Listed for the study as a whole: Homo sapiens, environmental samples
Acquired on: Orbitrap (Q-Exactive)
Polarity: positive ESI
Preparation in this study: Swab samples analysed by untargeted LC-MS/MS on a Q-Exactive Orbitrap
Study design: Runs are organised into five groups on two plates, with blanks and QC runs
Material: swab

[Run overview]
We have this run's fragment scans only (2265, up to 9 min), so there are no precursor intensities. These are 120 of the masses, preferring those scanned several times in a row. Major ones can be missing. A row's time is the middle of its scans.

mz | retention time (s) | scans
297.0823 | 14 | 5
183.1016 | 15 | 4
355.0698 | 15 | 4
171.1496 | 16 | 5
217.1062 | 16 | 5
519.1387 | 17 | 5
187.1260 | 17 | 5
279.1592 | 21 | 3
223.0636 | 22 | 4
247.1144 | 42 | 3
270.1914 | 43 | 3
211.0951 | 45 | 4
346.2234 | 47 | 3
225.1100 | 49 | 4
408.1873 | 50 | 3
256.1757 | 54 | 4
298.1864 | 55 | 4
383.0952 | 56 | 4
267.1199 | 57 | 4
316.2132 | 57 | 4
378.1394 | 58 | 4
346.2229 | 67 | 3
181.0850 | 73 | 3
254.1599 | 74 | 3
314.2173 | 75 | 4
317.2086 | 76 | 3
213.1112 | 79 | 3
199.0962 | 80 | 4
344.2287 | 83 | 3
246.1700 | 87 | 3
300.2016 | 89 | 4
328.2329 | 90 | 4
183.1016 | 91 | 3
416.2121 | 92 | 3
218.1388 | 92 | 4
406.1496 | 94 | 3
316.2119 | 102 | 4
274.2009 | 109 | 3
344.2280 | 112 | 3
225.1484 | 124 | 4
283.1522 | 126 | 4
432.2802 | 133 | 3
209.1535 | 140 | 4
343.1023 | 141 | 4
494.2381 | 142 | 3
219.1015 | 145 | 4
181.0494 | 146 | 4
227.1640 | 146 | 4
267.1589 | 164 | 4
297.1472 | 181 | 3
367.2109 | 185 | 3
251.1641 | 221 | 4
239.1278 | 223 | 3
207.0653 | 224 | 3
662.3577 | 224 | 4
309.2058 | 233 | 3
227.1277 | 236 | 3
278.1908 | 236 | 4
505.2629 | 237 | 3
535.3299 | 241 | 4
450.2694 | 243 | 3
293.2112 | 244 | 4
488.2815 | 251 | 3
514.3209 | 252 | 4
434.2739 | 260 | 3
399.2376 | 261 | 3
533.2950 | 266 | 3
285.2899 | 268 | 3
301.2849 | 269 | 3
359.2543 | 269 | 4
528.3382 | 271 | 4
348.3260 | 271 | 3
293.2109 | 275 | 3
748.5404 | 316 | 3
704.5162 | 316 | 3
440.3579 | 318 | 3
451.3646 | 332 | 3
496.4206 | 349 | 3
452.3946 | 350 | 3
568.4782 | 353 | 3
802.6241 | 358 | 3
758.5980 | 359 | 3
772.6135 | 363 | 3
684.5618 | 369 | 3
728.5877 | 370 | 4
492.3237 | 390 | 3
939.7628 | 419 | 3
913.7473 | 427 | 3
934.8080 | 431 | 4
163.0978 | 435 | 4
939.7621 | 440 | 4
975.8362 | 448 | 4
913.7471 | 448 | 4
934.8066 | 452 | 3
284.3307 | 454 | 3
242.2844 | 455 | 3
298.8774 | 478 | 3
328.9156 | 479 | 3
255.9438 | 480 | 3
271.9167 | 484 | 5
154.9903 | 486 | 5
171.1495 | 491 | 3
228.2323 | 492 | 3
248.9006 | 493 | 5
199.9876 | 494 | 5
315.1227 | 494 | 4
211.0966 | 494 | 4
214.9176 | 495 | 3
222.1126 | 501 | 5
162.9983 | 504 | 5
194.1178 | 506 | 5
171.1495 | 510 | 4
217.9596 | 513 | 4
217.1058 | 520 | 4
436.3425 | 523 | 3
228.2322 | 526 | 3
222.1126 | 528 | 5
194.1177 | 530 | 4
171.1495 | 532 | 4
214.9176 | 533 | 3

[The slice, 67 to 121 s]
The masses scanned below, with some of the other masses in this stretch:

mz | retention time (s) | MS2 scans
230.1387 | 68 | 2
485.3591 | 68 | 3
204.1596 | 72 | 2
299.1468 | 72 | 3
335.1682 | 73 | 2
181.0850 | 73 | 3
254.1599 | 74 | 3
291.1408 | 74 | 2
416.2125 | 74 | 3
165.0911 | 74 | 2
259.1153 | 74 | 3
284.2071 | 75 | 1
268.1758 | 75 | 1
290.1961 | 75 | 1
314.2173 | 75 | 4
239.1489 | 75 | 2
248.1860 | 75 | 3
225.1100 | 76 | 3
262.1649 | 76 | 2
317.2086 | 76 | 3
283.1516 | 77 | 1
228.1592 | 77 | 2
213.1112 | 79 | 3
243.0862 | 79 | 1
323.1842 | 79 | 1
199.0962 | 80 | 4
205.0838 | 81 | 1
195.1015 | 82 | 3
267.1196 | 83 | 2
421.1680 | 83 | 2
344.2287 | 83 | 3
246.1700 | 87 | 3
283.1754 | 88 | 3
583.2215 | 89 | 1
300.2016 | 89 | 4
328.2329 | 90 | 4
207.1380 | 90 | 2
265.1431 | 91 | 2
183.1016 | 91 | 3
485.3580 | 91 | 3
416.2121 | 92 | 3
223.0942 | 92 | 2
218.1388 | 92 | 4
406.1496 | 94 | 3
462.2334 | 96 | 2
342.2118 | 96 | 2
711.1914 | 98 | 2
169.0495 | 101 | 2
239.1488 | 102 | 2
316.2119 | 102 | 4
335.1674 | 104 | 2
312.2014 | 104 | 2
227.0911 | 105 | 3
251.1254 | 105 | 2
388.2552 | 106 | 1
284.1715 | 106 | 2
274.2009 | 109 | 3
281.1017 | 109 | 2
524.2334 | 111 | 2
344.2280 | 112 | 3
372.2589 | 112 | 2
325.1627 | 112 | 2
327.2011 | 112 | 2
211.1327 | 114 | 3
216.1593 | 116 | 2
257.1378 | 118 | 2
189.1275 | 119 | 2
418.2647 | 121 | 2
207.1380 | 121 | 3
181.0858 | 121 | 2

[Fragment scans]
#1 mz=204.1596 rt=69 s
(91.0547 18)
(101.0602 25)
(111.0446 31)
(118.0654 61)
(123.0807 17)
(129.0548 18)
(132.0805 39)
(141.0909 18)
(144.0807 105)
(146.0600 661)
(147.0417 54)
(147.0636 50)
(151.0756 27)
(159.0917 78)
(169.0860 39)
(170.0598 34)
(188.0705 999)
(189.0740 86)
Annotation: Best ion formula, uncertain: C10H22NO3+. A better scan would help confirm this. Some main peaks are unassigned, so the spectrum may be mixed.

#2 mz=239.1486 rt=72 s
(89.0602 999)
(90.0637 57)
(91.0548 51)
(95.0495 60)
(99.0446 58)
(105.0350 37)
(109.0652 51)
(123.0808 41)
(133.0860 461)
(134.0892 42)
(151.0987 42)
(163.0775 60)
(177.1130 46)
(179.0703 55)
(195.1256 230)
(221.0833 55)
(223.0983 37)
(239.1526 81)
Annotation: [M+H]+ of C10H22O6; a weak lead is pentaethylene glycol, OCCOCCOCCOCCOCCO or something close to it.
Peak formulas, by exact mass: 177.1130 = C8H17O4+ (loss of C2H6O2) | 123.0808 = C8H11O+ | 109.0652 = C7H9O+ | 99.0446 = C5H7O2+ | 95.0495 = C6H7O+ | 91.0548 = C7H7+ | 89.0602 = C4H9O2+
Possible structures for C10H22O6 [M+H]+ (probability): pentaethylene glycol, OCCOCCOCCOCCOCCO (0.43) | other (0.57)

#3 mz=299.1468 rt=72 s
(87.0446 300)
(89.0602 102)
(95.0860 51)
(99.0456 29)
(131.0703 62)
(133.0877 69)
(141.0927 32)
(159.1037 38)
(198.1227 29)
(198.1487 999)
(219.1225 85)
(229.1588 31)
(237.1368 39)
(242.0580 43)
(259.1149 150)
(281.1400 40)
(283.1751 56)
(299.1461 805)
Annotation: Ion formula C13H24NaO6+; adduct and structure open. A better scan would help confirm this.

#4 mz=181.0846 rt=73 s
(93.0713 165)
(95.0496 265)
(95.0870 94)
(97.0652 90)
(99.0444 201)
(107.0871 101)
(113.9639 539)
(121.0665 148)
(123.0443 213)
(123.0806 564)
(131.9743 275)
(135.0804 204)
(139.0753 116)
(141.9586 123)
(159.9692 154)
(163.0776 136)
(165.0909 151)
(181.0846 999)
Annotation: Precursor loses C2H2O to 139.0753, CH2O2 to 135.0804. Small ions: 123.0443 C7H7O2+, 99.0444 C5H7O2+, 97.0652 C6H9O+, 95.0496 C6H7O+.

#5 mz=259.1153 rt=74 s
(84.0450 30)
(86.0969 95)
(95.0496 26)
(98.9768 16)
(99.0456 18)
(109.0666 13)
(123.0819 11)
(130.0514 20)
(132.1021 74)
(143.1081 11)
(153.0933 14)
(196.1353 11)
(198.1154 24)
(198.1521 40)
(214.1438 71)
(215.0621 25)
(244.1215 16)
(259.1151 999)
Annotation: Small ions: 95.0496 C6H7O+, 86.0969 C5H12N+, 84.0450 C4H6NO+.

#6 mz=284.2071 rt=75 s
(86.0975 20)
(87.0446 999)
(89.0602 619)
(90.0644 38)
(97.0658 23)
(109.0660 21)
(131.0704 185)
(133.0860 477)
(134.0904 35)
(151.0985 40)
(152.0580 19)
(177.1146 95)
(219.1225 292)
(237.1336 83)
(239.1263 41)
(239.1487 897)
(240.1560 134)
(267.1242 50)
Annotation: Best ion formula, uncertain: C12H30NO6+.
Peak formulas, by exact mass: 239.1487 = C10H23O6+ (loss of C2H7N) | 131.0704 = C6H11O3+ | 89.0602 = C4H9O2+ | 87.0446 = C4H7O2+
Possible structures for C12H26O6 [M+NH4]+ (probability): 3,6,9,12,15-Pentaoxaheptadecan-1-ol, CCOCCOCCOCCOCCOCCO (0.18) | CCOC(COCCOCCOCCO)OCC (in silico) (0.03) | other (0.79)

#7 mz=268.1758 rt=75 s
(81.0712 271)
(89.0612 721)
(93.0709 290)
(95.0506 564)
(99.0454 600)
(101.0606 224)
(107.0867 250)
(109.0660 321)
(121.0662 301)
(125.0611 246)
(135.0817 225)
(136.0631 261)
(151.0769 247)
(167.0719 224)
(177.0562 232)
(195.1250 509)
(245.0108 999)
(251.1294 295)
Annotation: Best ion formula, uncertain: C11H26NO6+. A better scan would help confirm this.

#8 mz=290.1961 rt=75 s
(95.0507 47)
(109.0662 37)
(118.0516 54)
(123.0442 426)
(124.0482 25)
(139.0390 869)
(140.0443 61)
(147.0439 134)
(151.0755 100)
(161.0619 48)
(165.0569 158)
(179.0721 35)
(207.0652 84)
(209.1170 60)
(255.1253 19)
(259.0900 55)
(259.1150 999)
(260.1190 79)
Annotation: Best ion formula, uncertain: C14H28NO5+. A better scan would help confirm this.
Peak formulas, by exact mass: 209.1170 = C12H17O3+ | 151.0755 = C9H11O2+ | 147.0439 = C9H7O2+ | 139.0390 = C7H7O3+ | 123.0442 = C7H7O2+

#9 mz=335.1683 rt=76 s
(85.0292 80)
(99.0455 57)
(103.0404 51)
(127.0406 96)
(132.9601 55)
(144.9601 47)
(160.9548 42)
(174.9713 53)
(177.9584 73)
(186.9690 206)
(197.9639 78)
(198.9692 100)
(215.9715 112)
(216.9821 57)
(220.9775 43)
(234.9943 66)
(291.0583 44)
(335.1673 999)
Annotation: Reads as iron adduct ion (FeC18H31O2+).

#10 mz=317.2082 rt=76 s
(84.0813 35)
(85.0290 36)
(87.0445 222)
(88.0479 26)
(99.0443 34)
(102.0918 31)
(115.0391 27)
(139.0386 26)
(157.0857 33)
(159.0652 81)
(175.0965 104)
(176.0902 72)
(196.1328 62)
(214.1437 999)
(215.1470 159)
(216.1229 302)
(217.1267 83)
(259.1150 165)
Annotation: Best ion formula, uncertain: C15H29N2O5+. A better scan would help confirm this.
Peak formulas, by exact mass: 216.1229 = C10H18NO4+ | 214.1437 = C11H20NO3+ | 196.1328 = C11H18NO2+ | 175.0965 = C8H15O4+ | 159.0652 = C7H11O4+ | 87.0445 = C4H7O2+

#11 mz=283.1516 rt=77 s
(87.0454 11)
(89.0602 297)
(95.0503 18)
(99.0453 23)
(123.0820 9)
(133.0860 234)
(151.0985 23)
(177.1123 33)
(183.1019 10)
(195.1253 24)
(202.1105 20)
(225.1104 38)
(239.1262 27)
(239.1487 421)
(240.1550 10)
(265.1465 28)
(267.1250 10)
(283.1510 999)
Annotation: Best ion formula, uncertain: C13H24NaO5+. A better scan would help confirm this.
Peak formulas, by exact mass: 283.1510 = C13H24NaO5+ precursor | 239.1262 = C11H20NaO4+ (loss of C2H4O) | 225.1104 = C10H18NaO4+ (loss of C3H6O) | 177.1123 = C8H17O4+ | 95.0503 = C6H7O+ | 89.0602 = C4H9O2+

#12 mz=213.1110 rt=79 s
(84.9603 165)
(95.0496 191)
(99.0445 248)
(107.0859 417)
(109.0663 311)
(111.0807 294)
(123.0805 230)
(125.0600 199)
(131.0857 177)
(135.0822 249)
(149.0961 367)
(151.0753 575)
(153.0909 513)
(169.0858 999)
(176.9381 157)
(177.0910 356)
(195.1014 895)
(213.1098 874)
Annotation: Precursor loses H2O to 195.1014, 2 H2O to 177.0910, C2H4O2 to 153.0909, CH2O2 + H2O to 149.0961. Small ions: 125.0600 C7H9O2+, 111.0807 C7H11O+, 107.0859 C8H11+, 99.0445 C5H7O2+, 95.0496 C6H7O+.

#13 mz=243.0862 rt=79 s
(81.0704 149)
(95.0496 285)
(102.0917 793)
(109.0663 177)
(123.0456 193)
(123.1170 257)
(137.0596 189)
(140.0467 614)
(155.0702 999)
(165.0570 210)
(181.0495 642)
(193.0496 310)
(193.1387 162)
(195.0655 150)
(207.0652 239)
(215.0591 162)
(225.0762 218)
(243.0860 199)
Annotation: [M+H]+ of C11H14O6; best candidate, uncertain: 2,3-dihydroxy-1-(4-hydroxy-3,5-dimethoxyphenyl)propan-1-one, COc1cc(C(=O)C(O)CO)cc(OC)c1O.
Peak formulas, by exact mass: 243.0860 = C11H15O6+ precursor | 225.0762 = C11H13O5+ (loss of H2O) | 207.0652 = C11H11O4+ (loss of 2 H2O) | 195.0655 = C10H11O4+ (loss of CH4O2) | 193.0496 = C10H9O4+ | 181.0495 = C9H9O4+ (loss of C2H6O2) | 155.0702 = C8H11O3+ (loss of C3H4O3) | 140.0467 = C7H8O3+• | 137.0596 = C8H9O2+ | 95.0496 = C6H7O+ | 81.0704 = C6H9+
Possible structures for C11H14O6 [M+H]+ (probability): 2,3-dihydroxy-1-(4-hydroxy-3,5-dimethoxyphenyl)propan-1-one, COc1cc(C(=O)C(O)CO)cc(OC)c1O (0.59) | methyl 2-hydroxy-2-(4-hydroxy-3,5-dimethoxyphenyl)acetate, COC(=O)C(O)c1cc(OC)c(O)c(OC)c1 (0.03) | other (0.38)

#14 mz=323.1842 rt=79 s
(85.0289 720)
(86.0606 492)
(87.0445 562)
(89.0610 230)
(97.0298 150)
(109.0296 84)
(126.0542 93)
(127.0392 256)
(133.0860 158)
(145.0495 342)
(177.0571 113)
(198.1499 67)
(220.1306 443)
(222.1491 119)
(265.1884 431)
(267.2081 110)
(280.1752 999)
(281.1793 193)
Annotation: Best ion formula, uncertain: C18H27O5+. This spectrum alone may not be enough to confirm it.

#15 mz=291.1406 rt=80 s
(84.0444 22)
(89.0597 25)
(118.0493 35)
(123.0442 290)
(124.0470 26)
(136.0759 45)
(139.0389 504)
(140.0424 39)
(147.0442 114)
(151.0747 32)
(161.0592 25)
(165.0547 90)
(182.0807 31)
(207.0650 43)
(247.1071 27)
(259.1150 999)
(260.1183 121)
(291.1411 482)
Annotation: Best ion formula, uncertain: C11H24NaO7+. This ion alone may not settle the call.
Peak formulas, by exact mass: 291.1411 = C11H24NaO7+ precursor | 259.1150 = C10H20NaO6+ (loss of CH4O) | 139.0389 = C7H7O3+ | 123.0442 = C7H7O2+

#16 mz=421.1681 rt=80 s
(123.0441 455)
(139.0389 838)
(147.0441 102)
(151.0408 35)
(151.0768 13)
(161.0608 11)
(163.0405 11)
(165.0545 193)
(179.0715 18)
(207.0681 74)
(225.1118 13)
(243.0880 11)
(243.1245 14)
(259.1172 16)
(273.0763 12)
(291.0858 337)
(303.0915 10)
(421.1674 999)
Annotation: [M+Na]+ of C16H30O11; a weak lead is CCCCOC1OC(CO)C(OC2OC(CO)C(O)C(O)C2O)C(O)C1O or something close to it. This ion alone may not settle the call.
Peak formulas, by exact mass: 421.1674 = C16H30NaO11+ precursor | 165.0545 = C9H9O3+ | 147.0441 = C9H7O2+ | 139.0389 = C7H7O3+ | 123.0441 = C7H7O2+

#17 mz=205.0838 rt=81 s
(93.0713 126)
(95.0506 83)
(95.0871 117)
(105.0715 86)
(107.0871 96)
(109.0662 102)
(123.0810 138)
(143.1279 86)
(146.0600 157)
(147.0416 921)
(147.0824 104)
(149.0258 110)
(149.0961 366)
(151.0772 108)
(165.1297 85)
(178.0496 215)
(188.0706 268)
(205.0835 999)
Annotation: Likely formula C10H14O3 ([M+Na]+, ion C10H14NaO3+). A better scan would help confirm this.
Peak formulas, by exact mass: 205.0835 = C10H14NaO3+ precursor | 147.0416 = C7H8NaO2+ (loss of C3H6O) | 123.0810 = C8H11O+ (loss of C2H3NaO2)

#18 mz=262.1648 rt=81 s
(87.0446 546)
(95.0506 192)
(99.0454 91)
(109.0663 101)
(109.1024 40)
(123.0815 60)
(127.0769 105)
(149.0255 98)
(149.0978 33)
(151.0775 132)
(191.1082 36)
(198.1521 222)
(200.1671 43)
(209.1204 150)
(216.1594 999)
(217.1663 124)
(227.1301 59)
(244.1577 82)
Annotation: Best ion formula, uncertain: C12H24NO5+.
Peak formulas, by exact mass: 216.1594 = C11H22NO3+ (loss of CH2O2) | 123.0815 = C8H11O+ | 87.0446 = C4H7O2+

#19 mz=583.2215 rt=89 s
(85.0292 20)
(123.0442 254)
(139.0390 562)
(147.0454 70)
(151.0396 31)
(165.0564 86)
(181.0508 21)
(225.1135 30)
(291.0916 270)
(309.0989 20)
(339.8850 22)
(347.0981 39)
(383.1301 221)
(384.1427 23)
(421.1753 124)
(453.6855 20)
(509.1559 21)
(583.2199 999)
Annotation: Likely formula C22H40O16 ([M+Na]+, ion C22H40NaO16+). This ion alone may not settle the call.
Peak formulas, by exact mass: 583.2199 = C22H40NaO16+ precursor | 291.0916 = C8H19O11+ | 225.1135 = C12H17O4+ | 151.0396 = C8H7O3+ | 139.0390 = C7H7O3+ | 123.0442 = C7H7O2+

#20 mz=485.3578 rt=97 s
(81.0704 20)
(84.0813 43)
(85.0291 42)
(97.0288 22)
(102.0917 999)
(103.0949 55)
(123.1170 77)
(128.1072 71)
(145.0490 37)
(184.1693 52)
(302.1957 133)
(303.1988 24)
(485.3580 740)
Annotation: [M+H]+ of C26H48N2O6, probably CC1(C)CC(OC(=O)CCC(=O)OC2CC(C)(C)N(CCO)C(C)(C)C2)CC(C)(C)N1CCO.
Peak formulas, by exact mass: 485.3580 = C26H49N2O6+ precursor | 302.1957 = C15H28NO5+ | 184.1693 = C11H22NO+ | 128.1072 = C7H14NO+ | 123.1170 = C9H15+ | 102.0917 = C5H12NO+ | 85.0291 = C4H5O2+ | 84.0813 = C5H10N+ tetrahydropyridinium (piperidine type)
Possible structures for C26H48N2O6 [M+H]+ (probability): CC1(C)CC(OC(=O)CCC(=O)OC2CC(C)(C)N(CCO)C(C)(C)C2)CC(C)(C)N1CCO (0.72) | CCON1C(C)(C)CC(OC(=O)CCC(=O)OC2CC(C)(C)N(OCC)C(C)(C)C2)CC1(C)C (0.04) | other (0.24)

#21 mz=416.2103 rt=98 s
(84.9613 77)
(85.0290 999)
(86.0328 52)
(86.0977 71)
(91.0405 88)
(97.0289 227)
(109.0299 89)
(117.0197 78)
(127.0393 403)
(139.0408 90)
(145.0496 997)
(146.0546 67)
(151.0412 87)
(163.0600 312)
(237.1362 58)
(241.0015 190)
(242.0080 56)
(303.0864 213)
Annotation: [M+NH4]+ of C16H30O11; a weak lead is CCCCOC1OC(CO)C(OC2OC(CO)C(O)C(O)C2O)C(O)C1O or something close to it.
Peak formulas, by exact mass: 163.0600 = C6H11O5+ | 145.0496 = C6H9O4+ | 127.0393 = C6H7O3+ | 97.0289 = C5H5O2+ | 85.0290 = C4H5O2+
Possible structures for C16H30O11 [M+NH4]+ (probability): CCCCOC1OC(CO)C(OC2OC(CO)C(O)C(O)C2O)C(O)C1O (0.34) | other (0.66)

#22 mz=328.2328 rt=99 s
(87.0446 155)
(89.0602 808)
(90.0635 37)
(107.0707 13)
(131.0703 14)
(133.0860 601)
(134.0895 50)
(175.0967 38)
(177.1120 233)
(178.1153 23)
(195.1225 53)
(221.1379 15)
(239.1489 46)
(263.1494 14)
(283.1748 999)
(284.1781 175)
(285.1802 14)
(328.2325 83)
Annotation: [M+NH4]+ of C14H30O7; best candidate, uncertain: CCOCCOCCOCCOCCOCCOCCO.
Peak formulas, by exact mass: 328.2325 = C14H34NO7+ precursor | 283.1748 = C12H27O7+ (loss of C2H7N) | 239.1489 = C10H23O6+ (loss of C4H11NO) | 195.1225 = C8H19O5+ | 177.1120 = C8H17O4+ | 89.0602 = C4H9O2+ | 87.0446 = C4H7O2+
Possible structures for C14H30O7 [M+NH4]+ (probability): CCOCCOCCOCCOCCOCCOCCO (0.62) | other (0.38)

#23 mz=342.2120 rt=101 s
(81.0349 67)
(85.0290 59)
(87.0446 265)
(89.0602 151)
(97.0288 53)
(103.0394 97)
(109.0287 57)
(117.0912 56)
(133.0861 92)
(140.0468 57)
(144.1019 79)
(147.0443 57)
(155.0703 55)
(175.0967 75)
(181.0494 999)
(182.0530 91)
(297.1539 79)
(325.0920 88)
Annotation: Best ion formula, uncertain: C14H32NO8+.
Peak formulas, by exact mass: 297.1539 = C12H25O8+ (loss of C2H7N) | 181.0494 = C9H9O4+ | 175.0967 = C8H15O4+ | 155.0703 = C8H11O3+ | 147.0443 = C9H7O2+ | 117.0912 = C6H13O2+ | 109.0287 = C6H5O2+ | 103.0394 = C4H7O3+ | 97.0288 = C5H5O2+ | 89.0602 = C4H9O2+ | 87.0446 = C4H7O2+ | 85.0290 = C4H5O2+

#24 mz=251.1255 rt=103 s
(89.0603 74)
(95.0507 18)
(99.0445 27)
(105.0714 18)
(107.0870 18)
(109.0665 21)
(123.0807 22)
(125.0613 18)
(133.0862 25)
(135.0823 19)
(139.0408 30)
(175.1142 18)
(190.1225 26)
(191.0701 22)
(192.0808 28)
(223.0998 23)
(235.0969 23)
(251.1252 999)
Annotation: Likely formula C12H20O4 ([M+Na]+, ion C12H20NaO4+).

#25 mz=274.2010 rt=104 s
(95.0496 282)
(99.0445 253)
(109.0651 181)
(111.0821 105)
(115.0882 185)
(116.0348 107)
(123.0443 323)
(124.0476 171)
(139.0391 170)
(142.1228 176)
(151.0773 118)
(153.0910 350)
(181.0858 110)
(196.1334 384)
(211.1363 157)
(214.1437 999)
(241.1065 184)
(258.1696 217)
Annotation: Best ion formula, uncertain: C14H28NO4+. A better scan would help confirm this.
Peak formulas, by exact mass: 258.1696 = C13H24NO4+ (loss of CH4) | 214.1437 = C11H20NO3+ (loss of C3H8O) | 196.1334 = C11H18NO2+ | 142.1228 = C8H16NO+ | 139.0391 = C7H7O3+ | 123.0443 = C7H7O2+ | 116.0348 = C4H6NO3+ | 109.0651 = C7H9O+ | 99.0445 = C5H7O2+ | 95.0496 = C6H7O+

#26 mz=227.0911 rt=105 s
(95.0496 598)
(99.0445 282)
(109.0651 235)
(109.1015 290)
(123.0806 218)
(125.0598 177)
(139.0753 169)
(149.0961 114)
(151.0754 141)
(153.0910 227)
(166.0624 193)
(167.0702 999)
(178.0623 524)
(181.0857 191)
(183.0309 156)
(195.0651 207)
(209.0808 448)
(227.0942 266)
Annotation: Ion formula C11H15O5+; adduct and structure open. A better scan would help confirm this.
Peak formulas, by exact mass: 227.0942 = C11H15O5+ precursor | 209.0808 = C11H13O4+ (loss of H2O) | 195.0651 = C10H11O4+ (loss of CH4O) | 181.0857 = C10H13O3+ (loss of CH2O2) | 178.0623 = C10H10O3+• | 167.0702 = C9H11O3+ (loss of C2H4O2) | 166.0624 = C9H10O3+• | 153.0910 = C9H13O2+ (loss of C2H2O3) | 151.0754 = C9H11O2+ (loss of C2H4O3) | 149.0961 = C10H13O+ (loss of CH2O4) | 139.0753 = C8H11O2+ (loss of C3H4O3) | 125.0598 = C7H9O2+ | 123.0806 = C8H11O+ | 109.1015 = C8H13+ | 109.0651 = C7H9O+ | 99.0445 = C5H7O2+ | 95.0496 = C6H7O+

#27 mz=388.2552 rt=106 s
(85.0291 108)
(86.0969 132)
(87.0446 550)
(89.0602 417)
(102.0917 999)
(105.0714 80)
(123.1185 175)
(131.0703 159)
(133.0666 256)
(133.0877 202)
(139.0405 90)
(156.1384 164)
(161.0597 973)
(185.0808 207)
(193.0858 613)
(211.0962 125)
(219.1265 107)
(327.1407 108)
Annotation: Best ion formula, uncertain: C16H38NO9+. A better scan would help confirm this.
Peak formulas, by exact mass: 211.0962 = C11H15O4+ | 193.0858 = C11H13O3+ | 185.0808 = C9H13O4+ | 161.0597 = C10H9O2+ | 156.1384 = C9H18NO+ | 131.0703 = C6H11O3+ | 89.0602 = C4H9O2+ | 87.0446 = C4H7O2+ | 85.0291 = C4H5O2+

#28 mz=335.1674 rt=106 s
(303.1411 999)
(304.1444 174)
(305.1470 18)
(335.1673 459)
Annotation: Best ion formula, uncertain: C13H28NaO8+. This ion alone may not settle the call.
Peak formulas, by exact mass: 335.1673 = C13H28NaO8+ precursor | 303.1411 = C12H24NaO7+ (loss of CH4O)

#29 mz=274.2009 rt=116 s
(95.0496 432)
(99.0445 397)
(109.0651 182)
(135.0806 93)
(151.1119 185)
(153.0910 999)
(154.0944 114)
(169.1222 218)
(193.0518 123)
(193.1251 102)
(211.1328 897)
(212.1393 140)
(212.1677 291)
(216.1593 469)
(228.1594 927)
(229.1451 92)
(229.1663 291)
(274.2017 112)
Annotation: Best ion formula, uncertain: C14H28NO4+. A better scan would help confirm this.
Peak formulas, by exact mass: 274.2017 = C14H28NO4+ precursor | 228.1594 = C12H22NO3+ (loss of C2H6O) | 216.1593 = C11H22NO3+ (loss of C3H6O) | 211.1328 = C12H19O3+ | 169.1222 = C10H17O2+ | 135.0806 = C9H11O+ | 109.0651 = C7H9O+ | 99.0445 = C5H7O2+ | 95.0496 = C6H7O+

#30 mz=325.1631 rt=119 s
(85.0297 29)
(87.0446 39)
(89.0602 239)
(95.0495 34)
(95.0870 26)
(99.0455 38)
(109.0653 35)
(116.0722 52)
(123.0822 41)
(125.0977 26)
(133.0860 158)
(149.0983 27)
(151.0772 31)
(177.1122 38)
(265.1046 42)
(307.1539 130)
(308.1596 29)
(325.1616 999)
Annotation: Best ion formula, uncertain: C15H26NaO6+.
Peak formulas, by exact mass: 325.1616 = C15H26NaO6+ precursor | 265.1046 = C12H18NaO5+ (loss of C3H8O) | 177.1122 = C8H17O4+ | 109.0653 = C7H9O+ | 95.0495 = C6H7O+ | 89.0602 = C4H9O2+ | 87.0446 = C4H7O2+

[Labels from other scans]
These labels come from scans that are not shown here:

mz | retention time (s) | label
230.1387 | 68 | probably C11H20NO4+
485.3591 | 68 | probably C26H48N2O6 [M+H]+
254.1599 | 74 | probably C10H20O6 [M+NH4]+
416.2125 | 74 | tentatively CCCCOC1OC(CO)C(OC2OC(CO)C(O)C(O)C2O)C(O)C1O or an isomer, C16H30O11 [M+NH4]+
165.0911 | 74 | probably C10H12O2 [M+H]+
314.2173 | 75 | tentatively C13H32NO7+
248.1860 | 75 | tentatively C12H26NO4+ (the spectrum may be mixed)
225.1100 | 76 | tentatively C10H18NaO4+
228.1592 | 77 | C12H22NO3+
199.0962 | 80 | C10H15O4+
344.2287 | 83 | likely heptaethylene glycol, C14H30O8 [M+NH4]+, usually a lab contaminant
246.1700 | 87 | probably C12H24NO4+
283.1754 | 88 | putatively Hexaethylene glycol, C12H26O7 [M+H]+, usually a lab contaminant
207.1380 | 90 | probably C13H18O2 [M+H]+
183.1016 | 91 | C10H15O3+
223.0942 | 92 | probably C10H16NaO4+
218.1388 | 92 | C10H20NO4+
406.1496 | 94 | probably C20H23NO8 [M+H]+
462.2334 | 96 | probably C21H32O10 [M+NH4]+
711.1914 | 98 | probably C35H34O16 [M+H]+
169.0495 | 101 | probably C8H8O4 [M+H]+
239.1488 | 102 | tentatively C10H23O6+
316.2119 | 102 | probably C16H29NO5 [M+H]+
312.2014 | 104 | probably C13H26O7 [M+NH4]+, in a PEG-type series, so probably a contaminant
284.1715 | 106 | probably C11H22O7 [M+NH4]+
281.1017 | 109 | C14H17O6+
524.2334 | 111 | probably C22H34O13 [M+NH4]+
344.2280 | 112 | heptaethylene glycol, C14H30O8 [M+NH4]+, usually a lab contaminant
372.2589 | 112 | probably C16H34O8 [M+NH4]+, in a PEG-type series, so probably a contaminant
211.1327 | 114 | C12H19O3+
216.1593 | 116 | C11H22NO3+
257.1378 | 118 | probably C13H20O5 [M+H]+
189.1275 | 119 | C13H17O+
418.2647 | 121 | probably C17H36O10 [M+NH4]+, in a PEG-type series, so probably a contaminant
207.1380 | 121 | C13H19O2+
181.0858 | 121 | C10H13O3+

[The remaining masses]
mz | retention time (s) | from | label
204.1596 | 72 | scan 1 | tentatively C10H22NO3+ (the spectrum may be mixed)
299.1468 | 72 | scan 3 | probably C13H24NaO6+
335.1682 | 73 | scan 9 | probably an iron adduct ion
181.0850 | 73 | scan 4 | no label
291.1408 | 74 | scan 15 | tentatively C11H24NaO7+
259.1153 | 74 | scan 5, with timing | probably [M+Na]+ of the molecule that gives 254.1599 (C10H20O6)
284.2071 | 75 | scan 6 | tentatively C12H30NO6+
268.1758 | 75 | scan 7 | tentatively C11H26NO6+
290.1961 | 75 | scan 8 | tentatively C14H28NO5+
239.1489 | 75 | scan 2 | tentatively pentaethylene glycol or an isomer, C10H22O6 [M+H]+, usually a lab contaminant
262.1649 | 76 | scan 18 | tentatively C12H24NO5+
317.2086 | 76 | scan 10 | tentatively C15H29N2O5+
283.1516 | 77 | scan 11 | tentatively C13H24NaO5+
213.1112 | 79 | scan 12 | no label
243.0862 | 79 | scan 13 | tentatively 2,3-dihydroxy-1-(4-hydroxy-3,5-dimethoxyphenyl)propan-1-one, C11H14O6 [M+H]+
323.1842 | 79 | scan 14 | tentatively C18H27O5+
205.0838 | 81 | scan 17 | probably C10H14O3 [M+Na]+
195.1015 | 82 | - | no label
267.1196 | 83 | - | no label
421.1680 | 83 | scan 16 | tentatively CCCCOC1OC(CO)C(OC2OC(CO)C(O)C(O)C2O)C(O)C1O or an isomer, C16H30O11 [M+Na]+
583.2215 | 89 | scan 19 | probably C22H40O16 [M+Na]+
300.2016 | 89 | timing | probably [M+NH4]+ of the molecule that gives 283.1754 (putatively Hexaethylene glycol), usually a lab contaminant
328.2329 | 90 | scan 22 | tentatively CCOCCOCCOCCOCCOCCOCCO, C14H30O7 [M+NH4]+, usually a lab contaminant
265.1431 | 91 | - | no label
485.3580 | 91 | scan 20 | likely CC1(C)CC(OC(=O)CCC(=O)OC2CC(C)(C)N(CCO)C(C)(C)C2)CC(C)(C)N1CCO, C26H48N2O6 [M+H]+, usually a lab contaminant
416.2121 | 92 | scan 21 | tentatively CCCCOC1OC(CO)C(OC2OC(CO)C(O)C(O)C2O)C(O)C1O or an isomer, C16H30O11 [M+NH4]+
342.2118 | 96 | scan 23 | tentatively C14H32NO8+
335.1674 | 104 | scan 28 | tentatively C13H28NaO8+
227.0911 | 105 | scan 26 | probably C11H15O5+
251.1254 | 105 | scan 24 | probably C12H20O4 [M+Na]+
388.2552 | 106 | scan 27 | tentatively C16H38NO9+
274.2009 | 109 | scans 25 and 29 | tentatively C14H28NO4+
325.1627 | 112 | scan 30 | tentatively C15H26NaO6+
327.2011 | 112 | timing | probably [M+H]+ of the molecule that gives 344.2280 (heptaethylene glycol), usually a lab contaminant

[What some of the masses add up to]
- At 74 s, 2 masses probably come from one molecule, C10H20O6: 254.1599 [M+NH4]+ and 259.1153 [M+Na]+.
- At 88 s, 2 masses probably come from one molecule, putatively Hexaethylene glycol (C12H26O7), usually a lab contaminant: 283.1754 [M+H]+ and 300.2016 [M+NH4]+.
- At 112 s, 2 masses probably come from one molecule, heptaethylene glycol (C14H30O8), usually a lab contaminant: 344.2280 [M+NH4]+ and 327.2011 [M+H]+.